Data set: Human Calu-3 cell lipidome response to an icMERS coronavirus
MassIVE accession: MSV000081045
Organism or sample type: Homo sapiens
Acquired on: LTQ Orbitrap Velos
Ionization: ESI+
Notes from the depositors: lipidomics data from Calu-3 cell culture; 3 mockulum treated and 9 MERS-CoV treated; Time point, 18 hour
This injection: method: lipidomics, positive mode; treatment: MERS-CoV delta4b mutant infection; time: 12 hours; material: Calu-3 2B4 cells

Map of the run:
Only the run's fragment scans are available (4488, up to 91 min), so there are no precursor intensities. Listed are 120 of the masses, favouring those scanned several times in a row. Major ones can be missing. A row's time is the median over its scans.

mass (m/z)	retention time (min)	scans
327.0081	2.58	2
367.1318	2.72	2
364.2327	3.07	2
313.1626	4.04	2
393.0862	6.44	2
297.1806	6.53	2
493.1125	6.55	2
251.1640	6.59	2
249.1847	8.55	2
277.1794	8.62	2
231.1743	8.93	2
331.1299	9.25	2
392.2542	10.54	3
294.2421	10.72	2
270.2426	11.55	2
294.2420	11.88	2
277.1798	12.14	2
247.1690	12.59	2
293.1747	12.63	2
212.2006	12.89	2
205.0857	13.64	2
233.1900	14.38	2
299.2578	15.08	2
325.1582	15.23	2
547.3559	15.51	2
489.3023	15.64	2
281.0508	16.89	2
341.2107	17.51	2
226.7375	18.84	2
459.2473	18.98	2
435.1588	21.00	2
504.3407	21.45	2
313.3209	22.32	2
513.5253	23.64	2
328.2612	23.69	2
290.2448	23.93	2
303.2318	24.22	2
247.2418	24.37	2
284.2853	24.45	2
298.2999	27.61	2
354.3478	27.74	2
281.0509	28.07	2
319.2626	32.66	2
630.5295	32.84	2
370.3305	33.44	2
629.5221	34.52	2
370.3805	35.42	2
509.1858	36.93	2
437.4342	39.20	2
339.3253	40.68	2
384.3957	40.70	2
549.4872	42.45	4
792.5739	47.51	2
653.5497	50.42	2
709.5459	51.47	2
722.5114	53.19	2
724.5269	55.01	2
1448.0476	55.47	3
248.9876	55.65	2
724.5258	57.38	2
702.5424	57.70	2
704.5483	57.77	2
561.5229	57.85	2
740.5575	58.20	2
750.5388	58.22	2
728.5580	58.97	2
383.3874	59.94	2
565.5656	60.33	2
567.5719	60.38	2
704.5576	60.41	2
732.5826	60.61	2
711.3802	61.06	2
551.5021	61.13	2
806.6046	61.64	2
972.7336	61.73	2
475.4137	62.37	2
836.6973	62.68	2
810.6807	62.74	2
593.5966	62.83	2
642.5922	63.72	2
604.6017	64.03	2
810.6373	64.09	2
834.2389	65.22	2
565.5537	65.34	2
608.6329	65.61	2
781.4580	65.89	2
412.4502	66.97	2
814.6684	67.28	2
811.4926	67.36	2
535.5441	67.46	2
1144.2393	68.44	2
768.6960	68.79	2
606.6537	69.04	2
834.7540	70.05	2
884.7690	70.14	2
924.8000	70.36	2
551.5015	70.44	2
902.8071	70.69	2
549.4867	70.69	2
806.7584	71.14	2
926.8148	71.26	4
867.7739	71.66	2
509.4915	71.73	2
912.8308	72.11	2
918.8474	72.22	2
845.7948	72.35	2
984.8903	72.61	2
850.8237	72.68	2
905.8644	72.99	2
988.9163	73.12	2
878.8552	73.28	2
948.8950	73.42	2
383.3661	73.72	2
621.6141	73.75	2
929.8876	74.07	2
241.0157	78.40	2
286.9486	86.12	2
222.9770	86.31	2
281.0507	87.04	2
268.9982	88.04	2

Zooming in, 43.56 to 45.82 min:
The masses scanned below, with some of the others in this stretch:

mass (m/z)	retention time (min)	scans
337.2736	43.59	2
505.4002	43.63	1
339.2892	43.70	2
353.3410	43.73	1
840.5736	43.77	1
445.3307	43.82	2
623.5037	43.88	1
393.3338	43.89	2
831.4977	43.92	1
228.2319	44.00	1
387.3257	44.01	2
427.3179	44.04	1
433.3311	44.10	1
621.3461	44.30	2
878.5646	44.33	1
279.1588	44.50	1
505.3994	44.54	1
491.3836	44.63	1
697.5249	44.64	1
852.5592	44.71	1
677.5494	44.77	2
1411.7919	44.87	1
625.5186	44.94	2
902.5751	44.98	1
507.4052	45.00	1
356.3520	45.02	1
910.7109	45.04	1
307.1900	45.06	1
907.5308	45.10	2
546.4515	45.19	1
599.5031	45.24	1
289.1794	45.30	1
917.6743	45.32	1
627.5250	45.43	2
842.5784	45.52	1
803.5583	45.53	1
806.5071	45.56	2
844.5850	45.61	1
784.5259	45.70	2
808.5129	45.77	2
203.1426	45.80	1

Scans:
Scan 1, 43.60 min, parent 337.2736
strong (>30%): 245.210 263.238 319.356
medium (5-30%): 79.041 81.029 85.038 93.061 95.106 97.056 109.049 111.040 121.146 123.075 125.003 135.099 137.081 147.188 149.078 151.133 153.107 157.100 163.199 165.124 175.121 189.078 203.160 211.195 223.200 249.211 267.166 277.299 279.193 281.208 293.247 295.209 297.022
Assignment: Ion formula probably C21H37O3+. Much of the strong signal is not assigned to this ion.

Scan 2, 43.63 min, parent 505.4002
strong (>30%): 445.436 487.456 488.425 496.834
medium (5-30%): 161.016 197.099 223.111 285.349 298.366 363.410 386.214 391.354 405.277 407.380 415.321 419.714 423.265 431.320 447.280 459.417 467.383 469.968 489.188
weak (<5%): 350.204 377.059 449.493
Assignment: Ion formula probably C30H53N2O4+. A better scan would help confirm this. Much of the strong signal is not assigned to this ion.

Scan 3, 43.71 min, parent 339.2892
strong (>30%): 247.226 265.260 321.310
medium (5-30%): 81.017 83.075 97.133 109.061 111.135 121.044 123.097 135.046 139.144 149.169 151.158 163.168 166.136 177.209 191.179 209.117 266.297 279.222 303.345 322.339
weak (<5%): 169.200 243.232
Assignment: Composition C21H39O3+; not identified further. A better scan would help confirm this.

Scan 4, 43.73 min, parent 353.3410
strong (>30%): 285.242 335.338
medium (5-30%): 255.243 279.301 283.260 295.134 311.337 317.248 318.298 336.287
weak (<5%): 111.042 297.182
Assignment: Composition C23H45O2+; not identified further. A better scan would help confirm this. Much of the strong signal is not assigned to this ion.

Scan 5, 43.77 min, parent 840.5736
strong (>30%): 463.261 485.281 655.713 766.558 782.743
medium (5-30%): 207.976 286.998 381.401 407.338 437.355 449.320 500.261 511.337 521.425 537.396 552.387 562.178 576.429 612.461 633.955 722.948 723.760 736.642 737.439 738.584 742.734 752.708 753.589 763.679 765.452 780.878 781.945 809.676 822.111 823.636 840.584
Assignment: Ion formula probably C46H83NO10P+. Much of the strong signal is not assigned to this ion.

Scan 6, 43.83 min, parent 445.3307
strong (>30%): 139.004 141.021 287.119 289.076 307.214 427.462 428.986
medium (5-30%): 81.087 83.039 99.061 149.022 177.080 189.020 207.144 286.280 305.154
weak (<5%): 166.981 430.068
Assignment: Ion formula probably C28H45O4+. A better scan would help confirm this. Much of the strong signal is not assigned to this ion.

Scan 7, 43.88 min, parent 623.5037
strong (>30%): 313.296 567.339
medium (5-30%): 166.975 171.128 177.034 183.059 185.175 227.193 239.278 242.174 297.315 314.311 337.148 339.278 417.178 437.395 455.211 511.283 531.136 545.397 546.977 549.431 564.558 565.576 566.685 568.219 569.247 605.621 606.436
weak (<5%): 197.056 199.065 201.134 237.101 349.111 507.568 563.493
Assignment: Composition C41H67O4+; not identified further. A better scan would help confirm this. Much of the strong signal is not assigned to this ion.

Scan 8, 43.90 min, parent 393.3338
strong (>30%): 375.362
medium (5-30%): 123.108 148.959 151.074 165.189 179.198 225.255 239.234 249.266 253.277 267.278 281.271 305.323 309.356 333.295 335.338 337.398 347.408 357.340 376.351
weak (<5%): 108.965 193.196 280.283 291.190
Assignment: Ion formula probably C25H45O3+. A better scan would help confirm this. Much of the strong signal is not assigned to this ion.

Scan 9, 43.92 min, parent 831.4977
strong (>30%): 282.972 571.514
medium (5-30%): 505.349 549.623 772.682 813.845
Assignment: Composition C41H77NaO13P+; not identified further. A better scan would help confirm this.

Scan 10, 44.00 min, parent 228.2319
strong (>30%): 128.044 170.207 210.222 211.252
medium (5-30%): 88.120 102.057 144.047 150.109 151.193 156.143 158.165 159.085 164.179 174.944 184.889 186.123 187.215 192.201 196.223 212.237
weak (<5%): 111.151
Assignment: Precursor loses H2O to 210.222. Small ions: 158.165 C8H20N3+.

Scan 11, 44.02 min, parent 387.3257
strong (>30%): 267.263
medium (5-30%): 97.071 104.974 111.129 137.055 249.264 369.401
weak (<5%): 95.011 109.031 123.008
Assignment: Composition C26H43O2+; not identified further. A better scan would help confirm this. Much of the strong signal is not assigned to this ion.

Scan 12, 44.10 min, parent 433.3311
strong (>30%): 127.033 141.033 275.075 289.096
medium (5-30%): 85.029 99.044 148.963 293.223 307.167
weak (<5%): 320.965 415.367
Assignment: Small ions: 99.044 C5H7O2+, 85.029 C4H5O2+.

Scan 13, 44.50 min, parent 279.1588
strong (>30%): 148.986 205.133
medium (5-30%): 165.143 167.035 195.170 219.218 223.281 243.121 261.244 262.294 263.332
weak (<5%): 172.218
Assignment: Composition C16H23O4+; not identified further. A better scan would help confirm this. Much of the strong signal is not assigned to this ion.

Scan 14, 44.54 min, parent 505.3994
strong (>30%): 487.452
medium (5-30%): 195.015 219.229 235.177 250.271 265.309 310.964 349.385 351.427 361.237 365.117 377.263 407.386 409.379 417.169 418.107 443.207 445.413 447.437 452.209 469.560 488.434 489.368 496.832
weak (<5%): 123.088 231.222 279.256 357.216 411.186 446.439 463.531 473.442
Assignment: Ion formula probably C30H53N2O4+. A better scan would help confirm this.

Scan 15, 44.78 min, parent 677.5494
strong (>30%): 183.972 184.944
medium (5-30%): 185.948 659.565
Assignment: Reads as inorganic or metal-containing ion. A better scan would help confirm this.

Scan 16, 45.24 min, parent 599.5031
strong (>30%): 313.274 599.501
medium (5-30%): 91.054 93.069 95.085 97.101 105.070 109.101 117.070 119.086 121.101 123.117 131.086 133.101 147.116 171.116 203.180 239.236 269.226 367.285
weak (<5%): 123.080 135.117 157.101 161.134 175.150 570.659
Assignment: Ion formula probably C39H67O4+. Class: Glycerolipids.
Peak formulas, by exact mass: m/z 599.501 C39H67O4+ (precursor); m/z 367.285 C22H39O4+; m/z 313.274 C19H37O3+; m/z 269.226 C20H29+; m/z 239.236 C16H31O+; m/z 203.180 C15H23+; m/z 171.116 C13H15+; m/z 157.101 C12H13+; m/z 147.116 C11H15+; m/z 135.117 C10H15+; m/z 133.101 C10H13+; m/z 131.086 C10H11+; m/z 123.117 C9H15+; m/z 123.080 C8H11O+; m/z 121.101 C9H13+; m/z 119.086 C9H11+; m/z 117.070 C9H9+; m/z 109.101 C8H13+; m/z 105.070 C8H9+; m/z 97.101 C7H13+; m/z 95.085 C7H11+; m/z 93.069 C7H9+; m/z 91.054 C7H7+

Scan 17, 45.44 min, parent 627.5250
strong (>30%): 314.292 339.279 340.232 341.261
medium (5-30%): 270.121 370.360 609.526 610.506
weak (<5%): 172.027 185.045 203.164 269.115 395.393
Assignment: Ion formula probably C41H69O4+. The selected precursor is its M+2 isotope peak.

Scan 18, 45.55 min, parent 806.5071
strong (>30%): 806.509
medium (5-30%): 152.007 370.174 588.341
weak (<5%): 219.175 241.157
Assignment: Tentatively CC(C)Cc1cc(Cn2c(=O)n(Cc3cc(CC(C)C)c(O)c(C(C)(C)C)c3)c(=O)n(Cc3cc(CC(C)C)c(O)c(C(C)(C)C)c3)c2=O)cc(C(C)(C)C)c1O or a related isomer (C48H69N3O6, [M+Na]+). Class: Benzene and substituted derivatives.
Peak formulas, by exact mass: m/z 806.509 C48H69N3NaO6+ (precursor); m/z 370.174 C18H25N3NaO4+; m/z 241.157 C15H22NaO+; m/z 219.175 C15H23O+; m/z 152.007 C3H3N3NaO3+

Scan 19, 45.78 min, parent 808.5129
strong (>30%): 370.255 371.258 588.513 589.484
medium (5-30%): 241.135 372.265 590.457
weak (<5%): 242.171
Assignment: Ion formula probably C48H69N3NaO6+. The selected precursor is its M+2 isotope peak.

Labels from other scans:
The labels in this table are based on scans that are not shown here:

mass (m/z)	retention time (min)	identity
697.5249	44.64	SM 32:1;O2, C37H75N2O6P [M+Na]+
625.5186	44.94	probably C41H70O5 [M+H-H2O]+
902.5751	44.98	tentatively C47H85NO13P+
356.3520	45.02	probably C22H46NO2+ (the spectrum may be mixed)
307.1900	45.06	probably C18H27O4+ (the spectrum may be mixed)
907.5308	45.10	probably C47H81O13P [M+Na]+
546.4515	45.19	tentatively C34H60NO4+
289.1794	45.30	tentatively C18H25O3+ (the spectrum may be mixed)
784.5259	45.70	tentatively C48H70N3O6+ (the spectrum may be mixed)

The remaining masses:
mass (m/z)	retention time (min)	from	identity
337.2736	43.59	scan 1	tentatively C21H37O3+ (the spectrum may be mixed)
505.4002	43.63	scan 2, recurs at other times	tentatively C30H53N2O4+ (the spectrum may be mixed) (perhaps background, or a peak's tail)
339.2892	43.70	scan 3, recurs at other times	probably C21H39O3+ (perhaps background, or a peak's tail)
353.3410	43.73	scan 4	probably C23H45O2+ (the spectrum may be mixed)
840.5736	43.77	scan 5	tentatively C46H83NO10P+ (the spectrum may be mixed)
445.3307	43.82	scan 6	tentatively C28H45O4+ (the spectrum may be mixed)
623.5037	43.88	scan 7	probably C41H67O4+ (the spectrum may be mixed)
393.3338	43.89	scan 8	tentatively C25H45O3+ (the spectrum may be mixed)
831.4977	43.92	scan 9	probably C41H77NaO13P+
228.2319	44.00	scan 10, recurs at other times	unlabelled (perhaps background, or a peak's tail)
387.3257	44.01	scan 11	probably C26H43O2+ (the spectrum may be mixed)
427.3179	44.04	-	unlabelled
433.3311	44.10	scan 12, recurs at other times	unlabelled (perhaps background, or a peak's tail)
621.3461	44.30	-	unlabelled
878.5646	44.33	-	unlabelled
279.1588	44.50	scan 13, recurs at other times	probably C16H23O4+ (the spectrum may be mixed) (perhaps background, or a peak's tail)
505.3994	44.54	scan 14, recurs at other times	tentatively C30H53N2O4+ (perhaps background, or a peak's tail)
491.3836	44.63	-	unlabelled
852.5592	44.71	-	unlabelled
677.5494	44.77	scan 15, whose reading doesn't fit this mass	unlabelled
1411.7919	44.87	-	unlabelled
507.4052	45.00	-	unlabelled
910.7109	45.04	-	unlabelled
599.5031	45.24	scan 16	tentatively C39H67O4+
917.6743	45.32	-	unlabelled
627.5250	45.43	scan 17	perhaps an isotope peak of C41H69O4+
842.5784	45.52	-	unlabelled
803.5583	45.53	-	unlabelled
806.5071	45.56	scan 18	tentatively CC(C)Cc1cc(Cn2c(=O)n(Cc3cc(CC(C)C)c(O)c(C(C)(C)C)c3)c(=O)n(Cc3cc(CC(C)C)c(O)c(C(C)(C)C)c3)c2=O)cc(C(C)(C)C)c1O or an isomer, C48H69N3O6 [M+Na]+, usually a lab contaminant
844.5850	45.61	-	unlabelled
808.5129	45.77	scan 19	perhaps an isotope peak of C48H69N3NaO6+
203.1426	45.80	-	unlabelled